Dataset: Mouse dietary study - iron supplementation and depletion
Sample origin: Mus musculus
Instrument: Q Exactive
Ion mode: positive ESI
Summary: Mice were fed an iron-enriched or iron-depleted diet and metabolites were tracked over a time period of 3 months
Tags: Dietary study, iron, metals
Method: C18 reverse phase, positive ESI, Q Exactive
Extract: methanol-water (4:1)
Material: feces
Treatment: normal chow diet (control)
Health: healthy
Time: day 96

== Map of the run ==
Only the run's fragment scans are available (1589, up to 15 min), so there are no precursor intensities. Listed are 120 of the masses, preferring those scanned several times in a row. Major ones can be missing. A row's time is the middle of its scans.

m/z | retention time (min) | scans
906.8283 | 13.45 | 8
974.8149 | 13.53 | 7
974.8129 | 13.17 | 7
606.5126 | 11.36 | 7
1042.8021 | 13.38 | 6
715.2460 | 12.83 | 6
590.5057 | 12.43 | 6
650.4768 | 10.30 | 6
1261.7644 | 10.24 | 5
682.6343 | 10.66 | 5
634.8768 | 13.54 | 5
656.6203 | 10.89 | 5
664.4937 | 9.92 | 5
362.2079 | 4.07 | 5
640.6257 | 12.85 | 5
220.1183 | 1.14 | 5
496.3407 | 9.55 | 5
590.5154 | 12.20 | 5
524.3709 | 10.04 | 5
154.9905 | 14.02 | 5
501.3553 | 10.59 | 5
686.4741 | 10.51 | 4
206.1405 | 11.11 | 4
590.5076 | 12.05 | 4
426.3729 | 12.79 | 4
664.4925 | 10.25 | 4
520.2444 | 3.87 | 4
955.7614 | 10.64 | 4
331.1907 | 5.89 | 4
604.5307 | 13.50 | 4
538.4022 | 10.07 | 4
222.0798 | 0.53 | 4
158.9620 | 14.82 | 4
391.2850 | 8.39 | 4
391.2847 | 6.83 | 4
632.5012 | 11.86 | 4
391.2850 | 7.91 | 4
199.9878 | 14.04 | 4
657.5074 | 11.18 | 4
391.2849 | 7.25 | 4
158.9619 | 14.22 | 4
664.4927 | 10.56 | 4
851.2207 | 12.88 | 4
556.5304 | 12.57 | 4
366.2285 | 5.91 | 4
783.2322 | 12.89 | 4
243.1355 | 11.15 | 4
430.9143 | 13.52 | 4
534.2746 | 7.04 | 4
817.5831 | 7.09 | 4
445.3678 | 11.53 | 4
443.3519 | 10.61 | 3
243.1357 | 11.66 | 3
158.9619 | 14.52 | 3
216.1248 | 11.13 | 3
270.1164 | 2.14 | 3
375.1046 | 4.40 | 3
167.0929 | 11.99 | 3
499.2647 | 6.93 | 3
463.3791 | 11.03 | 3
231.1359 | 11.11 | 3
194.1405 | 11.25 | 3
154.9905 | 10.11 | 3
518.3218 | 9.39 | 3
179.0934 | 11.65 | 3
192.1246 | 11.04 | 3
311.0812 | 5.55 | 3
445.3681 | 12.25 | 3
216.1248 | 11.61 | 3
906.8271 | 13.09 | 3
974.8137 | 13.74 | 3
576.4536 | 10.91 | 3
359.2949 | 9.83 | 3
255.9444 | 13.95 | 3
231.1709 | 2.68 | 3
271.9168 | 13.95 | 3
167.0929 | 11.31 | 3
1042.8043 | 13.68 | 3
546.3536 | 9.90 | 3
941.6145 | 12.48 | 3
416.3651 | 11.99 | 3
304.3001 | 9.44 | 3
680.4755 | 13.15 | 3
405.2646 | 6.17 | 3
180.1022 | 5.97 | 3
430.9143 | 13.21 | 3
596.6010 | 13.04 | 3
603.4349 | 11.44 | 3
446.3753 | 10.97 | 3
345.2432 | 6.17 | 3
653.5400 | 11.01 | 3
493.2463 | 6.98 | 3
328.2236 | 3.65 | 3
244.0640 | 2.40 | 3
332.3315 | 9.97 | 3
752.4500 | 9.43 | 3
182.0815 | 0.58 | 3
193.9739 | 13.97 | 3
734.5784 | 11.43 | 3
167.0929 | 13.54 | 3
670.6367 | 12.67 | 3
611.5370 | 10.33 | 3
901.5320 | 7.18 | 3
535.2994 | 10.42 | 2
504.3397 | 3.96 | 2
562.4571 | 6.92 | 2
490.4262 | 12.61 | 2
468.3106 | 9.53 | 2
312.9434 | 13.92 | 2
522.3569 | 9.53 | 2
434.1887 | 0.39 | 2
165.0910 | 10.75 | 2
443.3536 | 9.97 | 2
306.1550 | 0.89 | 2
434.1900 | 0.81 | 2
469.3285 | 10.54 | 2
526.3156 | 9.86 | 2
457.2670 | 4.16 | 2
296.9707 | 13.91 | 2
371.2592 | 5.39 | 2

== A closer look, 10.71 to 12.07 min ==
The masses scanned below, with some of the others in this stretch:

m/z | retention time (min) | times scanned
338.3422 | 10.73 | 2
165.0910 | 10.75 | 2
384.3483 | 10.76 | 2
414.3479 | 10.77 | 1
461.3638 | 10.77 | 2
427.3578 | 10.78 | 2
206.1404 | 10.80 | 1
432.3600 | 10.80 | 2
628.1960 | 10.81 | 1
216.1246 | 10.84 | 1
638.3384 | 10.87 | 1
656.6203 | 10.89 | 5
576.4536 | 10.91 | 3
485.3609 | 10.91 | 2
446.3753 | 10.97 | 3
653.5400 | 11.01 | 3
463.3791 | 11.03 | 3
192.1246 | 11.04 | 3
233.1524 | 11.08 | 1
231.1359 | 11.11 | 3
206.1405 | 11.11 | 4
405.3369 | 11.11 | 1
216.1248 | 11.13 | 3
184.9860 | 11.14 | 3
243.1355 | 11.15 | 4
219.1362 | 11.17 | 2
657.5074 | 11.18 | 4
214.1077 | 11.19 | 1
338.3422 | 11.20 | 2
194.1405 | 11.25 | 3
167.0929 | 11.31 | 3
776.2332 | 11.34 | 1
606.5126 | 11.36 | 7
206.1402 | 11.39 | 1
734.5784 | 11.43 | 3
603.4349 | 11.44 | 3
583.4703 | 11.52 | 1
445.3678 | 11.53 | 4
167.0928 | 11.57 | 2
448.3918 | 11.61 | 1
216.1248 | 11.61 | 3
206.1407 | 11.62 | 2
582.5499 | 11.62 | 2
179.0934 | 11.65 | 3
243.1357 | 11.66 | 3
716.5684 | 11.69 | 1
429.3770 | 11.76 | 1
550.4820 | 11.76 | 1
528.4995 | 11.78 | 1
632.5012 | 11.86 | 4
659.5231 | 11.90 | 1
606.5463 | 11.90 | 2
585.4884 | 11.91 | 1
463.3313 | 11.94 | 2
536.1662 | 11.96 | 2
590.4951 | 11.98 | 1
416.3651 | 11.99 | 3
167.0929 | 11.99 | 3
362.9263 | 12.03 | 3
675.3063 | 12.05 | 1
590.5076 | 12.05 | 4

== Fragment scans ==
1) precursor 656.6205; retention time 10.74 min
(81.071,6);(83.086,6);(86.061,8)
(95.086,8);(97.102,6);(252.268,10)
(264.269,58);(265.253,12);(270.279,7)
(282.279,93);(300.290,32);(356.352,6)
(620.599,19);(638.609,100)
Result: A weak lead: Cer 40:0;O4, C40H81NO5, [M+H]+.
Peaks:
638.609 C40H80NO4+ (loss of H2O)
620.599 C40H78NO3+ (loss of 2 H2O)
300.290 C18H38NO2+
282.279 C18H36NO+
270.279 C17H36NO+
265.253 C18H33O+
264.269 C18H34N+
97.102 C7H13+
95.086 C7H11+
86.061 C4H8NO+
83.086 C6H11+
81.071 C6H9+

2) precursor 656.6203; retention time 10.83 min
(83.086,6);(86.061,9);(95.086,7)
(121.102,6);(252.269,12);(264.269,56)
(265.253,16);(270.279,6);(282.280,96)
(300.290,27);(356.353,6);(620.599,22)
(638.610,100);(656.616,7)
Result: A weak lead: Cer 40:0;O4, C40H81NO5, [M+H]+.
Peaks:
656.616 C40H82NO5+ precursor
638.610 C40H80NO4+ (loss of H2O)
620.599 C40H78NO3+ (loss of 2 H2O)
356.353 C22H46NO2+
300.290 C18H38NO2+
282.280 C18H36NO+
270.279 C17H36NO+
265.253 C18H33O+
264.269 C18H34N+
252.269 C17H34N+
121.102 C9H13+
95.086 C7H11+
86.061 C4H8NO+
83.086 C6H11+

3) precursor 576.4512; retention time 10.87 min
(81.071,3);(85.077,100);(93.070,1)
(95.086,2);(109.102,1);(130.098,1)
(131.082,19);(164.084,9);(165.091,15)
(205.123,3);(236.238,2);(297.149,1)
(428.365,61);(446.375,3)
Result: By mass alone: 131.082 C5H11N2O2+, 85.077 C4H9N2+. No confident formula. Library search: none.

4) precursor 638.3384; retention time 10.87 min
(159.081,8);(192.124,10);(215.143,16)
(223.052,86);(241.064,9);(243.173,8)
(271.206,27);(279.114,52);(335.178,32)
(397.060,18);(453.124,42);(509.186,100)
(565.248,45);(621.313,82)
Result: [M+NH4]+ of C33H50O7P2; best candidate, uncertain: CC(C)(C)c1ccc(OP2OCC3(CO2)COP(=O)(Oc2ccc(C(C)(C)C)cc2C(C)(C)C)OC3)c(C(C)(C)C)c1.
Peaks:
621.313 C33H51O7P2+ (loss of NH3)
565.248 C29H43O7P2+ (loss of C4H11N)
509.186 C25H35O7P2+
453.124 C21H27O7P2+
335.178 C19H28O3P+
279.114 C8H25O6P2+
271.206 C19H27O+
241.064 C11H14O4P+
223.052 C11H12O3P+
215.143 C15H19O+
192.124 C8H18NO4+
159.081 C11H11O+
Structure candidates for C33H50O7P2 [M+NH4]+, most likely first:
CC(C)(C)c1ccc(OP2OCC3(CO2)COP(=O)(Oc2ccc(C(C)(C)C)cc2C(C)(C)C)OC3)c(C(C)(C)C)c1, p=53%
none of these, p=47%

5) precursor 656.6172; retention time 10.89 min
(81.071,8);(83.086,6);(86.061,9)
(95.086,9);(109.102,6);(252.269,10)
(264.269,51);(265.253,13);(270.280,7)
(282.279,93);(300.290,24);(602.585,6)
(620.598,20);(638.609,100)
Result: A weak lead: Cer 40:0;O4, C40H81NO5, [M+H]+.
Peaks:
638.609 C40H80NO4+ (loss of H2O)
620.598 C40H78NO3+ (loss of 2 H2O)
300.290 C18H38NO2+
282.279 C18H36NO+
270.280 C17H36NO+
265.253 C18H33O+
264.269 C18H34N+
252.269 C17H34N+
109.102 C8H13+
95.086 C7H11+
86.061 C4H8NO+
83.086 C6H11+
81.071 C6H9+

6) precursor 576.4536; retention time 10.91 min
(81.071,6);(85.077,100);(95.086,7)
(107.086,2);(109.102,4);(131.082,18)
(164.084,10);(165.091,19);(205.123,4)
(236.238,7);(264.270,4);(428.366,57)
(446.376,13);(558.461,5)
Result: By mass alone: 131.082 C5H11N2O2+, 95.086 C7H11+, 85.077 C4H9N2+, 81.071 C6H9+. No confident formula. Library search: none.

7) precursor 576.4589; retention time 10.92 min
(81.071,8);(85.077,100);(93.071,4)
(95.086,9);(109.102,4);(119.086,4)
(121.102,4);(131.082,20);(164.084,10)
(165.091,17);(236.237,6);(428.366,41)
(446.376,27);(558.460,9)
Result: By mass alone: 131.082 C5H11N2O2+, 95.086 C7H11+, 85.077 C4H9N2+, 81.071 C6H9+. No confident formula. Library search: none.

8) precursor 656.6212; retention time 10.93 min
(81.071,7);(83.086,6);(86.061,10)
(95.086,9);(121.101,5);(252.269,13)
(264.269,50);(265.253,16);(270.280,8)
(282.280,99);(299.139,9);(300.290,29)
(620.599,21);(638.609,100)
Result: A weak lead: Cer 40:0;O4, C40H81NO5, [M+H]+.
Peaks:
638.609 C40H80NO4+ (loss of H2O)
620.599 C40H78NO3+ (loss of 2 H2O)
300.290 C18H38NO2+
282.280 C18H36NO+
270.280 C17H36NO+
265.253 C18H33O+
264.269 C18H34N+
252.269 C17H34N+
121.101 C9H13+
95.086 C7H11+
86.061 C4H8NO+
83.086 C6H11+
81.071 C6H9+

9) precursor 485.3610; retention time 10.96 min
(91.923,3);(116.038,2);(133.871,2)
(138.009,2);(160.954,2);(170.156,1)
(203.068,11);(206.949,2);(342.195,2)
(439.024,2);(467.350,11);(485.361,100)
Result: Ion C29H50NaO4+, likely [M+Na]+ of C29H50O4; structure open. This scan alone may not settle the call.
Peaks:
485.361 C29H50NaO4+ precursor
467.350 C29H48NaO3+ (loss of H2O)
203.068 C10H12NaO3+
Structure candidates for C29H50O4 [M+Na]+, most likely first:
CC1=C(CCC(C)(O)CCCC(C)CCCC(C)CCCC(C)C)C(=O)C2(C)OC2(C)C1=O, p=10%
CC1=C(C)C(=O)C2(CCC(C)(O)CCCC(C)CCCC(C)CCCC(C)C)OC2(C)C1=O, p=6%
CC1=C(C)C(=O)C(CCC(C)(O)CCCC(C)CCCC(C)CCCC(C)CO)=C(C)C1=O, p=5%
CC1=C(C)C2(O)OC(C)(CCCC(C)CCCC(C)CCCC(C)CO)CCC2=C(C)C1=O (in silico), p=3%
none of these, p=76%

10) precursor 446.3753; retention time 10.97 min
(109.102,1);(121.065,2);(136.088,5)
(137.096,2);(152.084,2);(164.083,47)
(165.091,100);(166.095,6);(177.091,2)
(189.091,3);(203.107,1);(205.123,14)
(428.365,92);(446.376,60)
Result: Neutral losses: H2O to 428.365. Ranked ion formulas (unconfirmed): C27H48N3O2+, score 0.85. The first would be C27H47N3O2 as [M+H]+. Assuming C27H48N3O2+: fragments: 428.365 C27H46N3O+, 205.123 C13H17O2+, 165.091 C10H13O2+. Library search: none.

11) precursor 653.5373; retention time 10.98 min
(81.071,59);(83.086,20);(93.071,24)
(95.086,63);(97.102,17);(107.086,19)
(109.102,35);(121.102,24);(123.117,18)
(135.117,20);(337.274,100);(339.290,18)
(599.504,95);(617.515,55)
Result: Tentative composition C39H73O7+.
Peaks:
617.515 C39H69O5+ (loss of 2 H2O)
599.504 C39H67O4+ (loss of 3 H2O)
339.290 C21H39O3+
337.274 C21H37O3+
135.117 C10H15+
123.117 C9H15+
121.102 C9H13+
109.102 C8H13+
107.086 C8H11+
97.102 C7H13+
95.086 C7H11+
93.071 C7H9+
83.086 C6H11+
81.071 C6H9+

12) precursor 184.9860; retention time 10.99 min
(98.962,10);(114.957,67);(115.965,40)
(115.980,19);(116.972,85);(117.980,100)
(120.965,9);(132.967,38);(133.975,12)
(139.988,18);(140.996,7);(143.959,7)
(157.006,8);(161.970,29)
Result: Likely inorganic or metal-containing ion.

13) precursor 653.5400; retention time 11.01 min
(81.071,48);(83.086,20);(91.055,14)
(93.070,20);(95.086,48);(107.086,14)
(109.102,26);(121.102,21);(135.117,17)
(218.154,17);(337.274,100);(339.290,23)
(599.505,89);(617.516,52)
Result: By mass alone: 135.117 C10H15+, 121.102 C9H13+, 109.102 C8H13+, 107.086 C8H11+, 95.086 C7H11+, 93.070 C7H9+, 91.055 C7H7+, 83.086 C6H11+, 81.071 C6H9+. No confident formula. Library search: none.

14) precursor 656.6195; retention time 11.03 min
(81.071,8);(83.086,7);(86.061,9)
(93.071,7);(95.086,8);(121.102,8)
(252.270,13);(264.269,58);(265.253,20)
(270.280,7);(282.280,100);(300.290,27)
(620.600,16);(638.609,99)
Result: A weak lead: Cer 40:0;O4, C40H81NO5, [M+H]+.
Peaks:
638.609 C40H80NO4+ (loss of H2O)
620.600 C40H78NO3+ (loss of 2 H2O)
300.290 C18H38NO2+
282.280 C18H36NO+
270.280 C17H36NO+
265.253 C18H33O+
264.269 C18H34N+
252.270 C17H34N+
121.102 C9H13+
95.086 C7H11+
93.071 C7H9+
86.061 C4H8NO+
83.086 C6H11+
81.071 C6H9+

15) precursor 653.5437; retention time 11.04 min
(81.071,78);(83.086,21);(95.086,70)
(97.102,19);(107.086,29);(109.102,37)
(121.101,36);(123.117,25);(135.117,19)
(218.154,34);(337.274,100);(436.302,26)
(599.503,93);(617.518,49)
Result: By mass alone: 135.117 C10H15+, 123.117 C9H15+, 121.101 C9H13+, 109.102 C8H13+, 107.086 C8H11+, 97.102 C7H13+, 95.086 C7H11+, 83.086 C6H11+, 81.071 C6H9+. No confident formula. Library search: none.

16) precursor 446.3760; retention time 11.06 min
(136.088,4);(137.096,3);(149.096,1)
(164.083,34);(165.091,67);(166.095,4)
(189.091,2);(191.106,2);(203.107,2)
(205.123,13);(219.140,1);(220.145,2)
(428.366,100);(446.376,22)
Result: Neutral losses: H2O to 428.366. Ranked ion formulas (unconfirmed): C27H48N3O2+, score 0.63. The first would be C27H47N3O2 as [M+H]+. Assuming C27H48N3O2+: assigned product ions: 428.366 C27H46N3O+, 205.123 C13H17O2+, 165.091 C10H13O2+. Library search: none.

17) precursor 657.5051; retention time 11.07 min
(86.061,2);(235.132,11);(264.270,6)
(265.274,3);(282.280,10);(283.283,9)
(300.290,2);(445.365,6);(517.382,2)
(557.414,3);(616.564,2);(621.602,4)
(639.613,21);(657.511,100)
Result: By mass alone: 86.061 C4H8NO+. No confident formula. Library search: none.

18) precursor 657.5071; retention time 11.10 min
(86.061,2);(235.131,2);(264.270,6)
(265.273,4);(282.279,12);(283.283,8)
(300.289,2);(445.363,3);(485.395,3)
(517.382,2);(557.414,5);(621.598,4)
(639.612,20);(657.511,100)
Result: Composition C39H70NaO6+; not identified further. Another ion of the same compound would help confirm this.

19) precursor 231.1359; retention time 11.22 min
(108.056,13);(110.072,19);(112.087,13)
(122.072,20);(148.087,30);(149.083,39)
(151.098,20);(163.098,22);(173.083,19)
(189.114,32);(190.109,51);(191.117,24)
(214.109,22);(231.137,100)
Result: Tentative composition C11H15N6+. Another ion of the same compound would help confirm this.
Peaks:
231.137 C11H15N6+ precursor
214.109 C11H12N5+ (loss of NH3)
191.117 C9H13N5+•
190.109 C9H12N5+ (loss of C2H3N)
189.114 C10H13N4+ (loss of CH2N2)
173.083 C9H9N4+ (loss of C2H6N2)
163.098 C8H11N4+ (loss of C3H4N2)
151.098 C7H11N4+ (loss of C4H4N2)
149.083 C7H9N4+ (loss of C4H6N2)
148.087 C8H10N3+ (loss of C3H5N3)
122.072 C6H8N3+
112.087 C5H10N3+
110.072 C5H8N3+
108.056 C5H6N3+

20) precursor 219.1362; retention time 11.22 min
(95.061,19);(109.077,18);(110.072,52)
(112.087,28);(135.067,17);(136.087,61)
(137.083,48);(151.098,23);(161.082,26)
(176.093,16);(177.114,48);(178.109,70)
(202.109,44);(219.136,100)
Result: Tentative composition C10H15N6+.
Peaks:
219.136 C10H15N6+ precursor
202.109 C10H12N5+ (loss of NH3)
178.109 C8H12N5+ (loss of C2H3N)
176.093 C8H10N5+ (loss of C2H5N)
161.082 C8H9N4+ (loss of C2H6N2)
151.098 C7H11N4+ (loss of C3H4N2)
137.083 C6H9N4+ (loss of C4H6N2)
136.087 C7H10N3+ (loss of C3H5N3)
135.067 C6H7N4+ (loss of C4H8N2)
112.087 C5H10N3+
110.072 C5H8N3+
109.077 C6H9N2+
95.061 C5H7N2+

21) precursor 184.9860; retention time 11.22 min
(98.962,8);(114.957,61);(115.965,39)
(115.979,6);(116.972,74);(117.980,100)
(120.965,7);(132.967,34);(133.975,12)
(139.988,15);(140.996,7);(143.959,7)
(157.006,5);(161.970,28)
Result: Likely inorganic or metal-containing ion.

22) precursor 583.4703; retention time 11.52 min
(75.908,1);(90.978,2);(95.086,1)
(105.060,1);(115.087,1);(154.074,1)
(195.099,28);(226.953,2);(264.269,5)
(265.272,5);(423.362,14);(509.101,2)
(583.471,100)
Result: Composition C36H64NaO4+; not identified further. Another ion of the same compound would help confirm this.
Peaks:
583.471 C36H64NaO4+ precursor
423.362 C28H48NaO+
195.099 C9H16NaO3+
95.086 C7H11+

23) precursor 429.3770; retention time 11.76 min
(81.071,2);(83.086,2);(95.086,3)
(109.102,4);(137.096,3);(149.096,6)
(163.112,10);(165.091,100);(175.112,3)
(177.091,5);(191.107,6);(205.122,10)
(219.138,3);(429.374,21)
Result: By mass alone: 163.112 C11H15O+, 149.096 C10H13O+. Ranked ion formulas (unconfirmed): C26H53O2S+, score 0.11. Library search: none.

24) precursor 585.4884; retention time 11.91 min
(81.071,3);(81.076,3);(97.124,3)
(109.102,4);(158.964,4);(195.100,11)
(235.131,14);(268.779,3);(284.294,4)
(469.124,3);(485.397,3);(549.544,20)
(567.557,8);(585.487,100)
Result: Tentative composition C38H65O4+. Another ion of the same compound would help confirm this.

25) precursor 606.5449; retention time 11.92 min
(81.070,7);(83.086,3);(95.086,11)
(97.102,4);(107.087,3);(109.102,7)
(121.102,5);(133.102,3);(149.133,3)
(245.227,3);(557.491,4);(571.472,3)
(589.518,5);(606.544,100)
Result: Ranked ion formulas (unconfirmed): C38H72NO4+, score 0.77. The first would be C38H68O4 as [M+NH4]+. Assuming C38H72NO4+: fragments: 245.227 C18H29+, 149.133 C11H17+, 133.102 C10H13+, 121.102 C9H13+, 109.102 C8H13+, 107.087 C8H11+, 97.102 C7H13+, 95.086 C7H11+, 83.086 C6H11+, 81.070 C6H9+. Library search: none.

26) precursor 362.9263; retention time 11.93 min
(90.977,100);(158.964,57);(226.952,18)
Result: Likely salt cluster ion.

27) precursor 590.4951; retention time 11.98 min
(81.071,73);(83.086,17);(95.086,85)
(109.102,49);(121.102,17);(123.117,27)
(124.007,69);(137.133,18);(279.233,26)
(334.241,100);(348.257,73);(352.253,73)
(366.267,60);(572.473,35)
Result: By mass alone: 137.133 C10H17+, 123.117 C9H15+, 121.102 C9H13+, 109.102 C8H13+, 95.086 C7H11+, 83.086 C6H11+, 81.071 C6H9+. No confident formula. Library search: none.

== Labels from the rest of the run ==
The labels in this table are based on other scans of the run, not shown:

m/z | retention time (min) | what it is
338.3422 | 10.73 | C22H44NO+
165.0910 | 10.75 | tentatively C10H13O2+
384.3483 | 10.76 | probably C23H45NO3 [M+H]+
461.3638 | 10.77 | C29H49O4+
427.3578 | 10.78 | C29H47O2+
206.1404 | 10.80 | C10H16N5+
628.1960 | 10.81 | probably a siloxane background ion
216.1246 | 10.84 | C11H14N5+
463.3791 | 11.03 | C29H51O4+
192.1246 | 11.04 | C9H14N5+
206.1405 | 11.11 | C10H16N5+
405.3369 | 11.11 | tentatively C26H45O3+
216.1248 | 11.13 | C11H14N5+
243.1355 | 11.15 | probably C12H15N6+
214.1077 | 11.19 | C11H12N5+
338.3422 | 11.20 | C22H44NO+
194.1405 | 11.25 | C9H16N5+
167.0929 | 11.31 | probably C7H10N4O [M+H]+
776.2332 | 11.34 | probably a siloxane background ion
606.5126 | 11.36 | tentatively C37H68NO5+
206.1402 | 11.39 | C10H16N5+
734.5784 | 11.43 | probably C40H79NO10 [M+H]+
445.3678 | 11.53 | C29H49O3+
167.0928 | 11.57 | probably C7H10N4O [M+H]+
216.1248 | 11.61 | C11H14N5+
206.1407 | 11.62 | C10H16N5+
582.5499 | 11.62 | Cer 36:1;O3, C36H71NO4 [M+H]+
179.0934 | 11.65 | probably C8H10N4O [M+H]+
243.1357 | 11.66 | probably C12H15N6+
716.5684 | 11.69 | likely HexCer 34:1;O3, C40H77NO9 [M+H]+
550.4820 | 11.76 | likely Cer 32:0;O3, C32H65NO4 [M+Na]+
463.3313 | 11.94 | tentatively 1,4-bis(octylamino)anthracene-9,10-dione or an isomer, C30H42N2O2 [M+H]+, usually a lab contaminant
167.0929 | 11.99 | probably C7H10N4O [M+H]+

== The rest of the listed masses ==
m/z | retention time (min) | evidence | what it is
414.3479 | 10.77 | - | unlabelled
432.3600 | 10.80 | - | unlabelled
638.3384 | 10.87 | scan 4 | tentatively CC(C)(C)c1ccc(OP2OCC3(CO2)COP(=O)(Oc2ccc(C(C)(C)C)cc2C(C)(C)C)OC3)c(C(C)(C)C)c1, C33H50O7P2 [M+NH4]+, usually a lab contaminant
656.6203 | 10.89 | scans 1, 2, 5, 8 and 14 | tentatively Cer 40:0;O4, C40H81NO5 [M+H]+
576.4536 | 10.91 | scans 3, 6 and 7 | unlabelled
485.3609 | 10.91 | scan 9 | probably C29H50O4 [M+Na]+
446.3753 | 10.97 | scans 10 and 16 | unlabelled
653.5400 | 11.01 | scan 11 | tentatively C39H73O7+
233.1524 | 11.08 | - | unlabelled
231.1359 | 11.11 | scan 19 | tentatively C11H15N6+
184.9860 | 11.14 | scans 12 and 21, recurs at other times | probably an inorganic or metal-containing ion (perhaps background, or a peak's tail)
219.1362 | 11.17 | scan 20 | tentatively C10H15N6+
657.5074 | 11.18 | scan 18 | probably C39H70NaO6+
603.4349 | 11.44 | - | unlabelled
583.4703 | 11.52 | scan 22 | probably C36H64NaO4+
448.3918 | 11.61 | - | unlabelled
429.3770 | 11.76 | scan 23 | unlabelled
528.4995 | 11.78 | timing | probably [M+H]+ of the molecule that gives 550.4820 (likely Cer 32:0;O3)
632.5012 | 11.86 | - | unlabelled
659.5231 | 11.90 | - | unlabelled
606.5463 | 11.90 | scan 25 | unlabelled
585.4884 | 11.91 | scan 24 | tentatively C38H65O4+
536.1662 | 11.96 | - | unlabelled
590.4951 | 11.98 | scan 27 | unlabelled
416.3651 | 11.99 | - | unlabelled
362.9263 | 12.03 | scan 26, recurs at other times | probably a salt cluster ion (perhaps background, or a peak's tail)
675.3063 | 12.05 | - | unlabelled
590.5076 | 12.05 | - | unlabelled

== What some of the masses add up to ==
- At 11.76 min, 2 masses probably come from one molecule, likely Cer 32:0;O3 (C32H65NO4): 550.4820 [M+Na]+ and 528.4995 [M+H]+.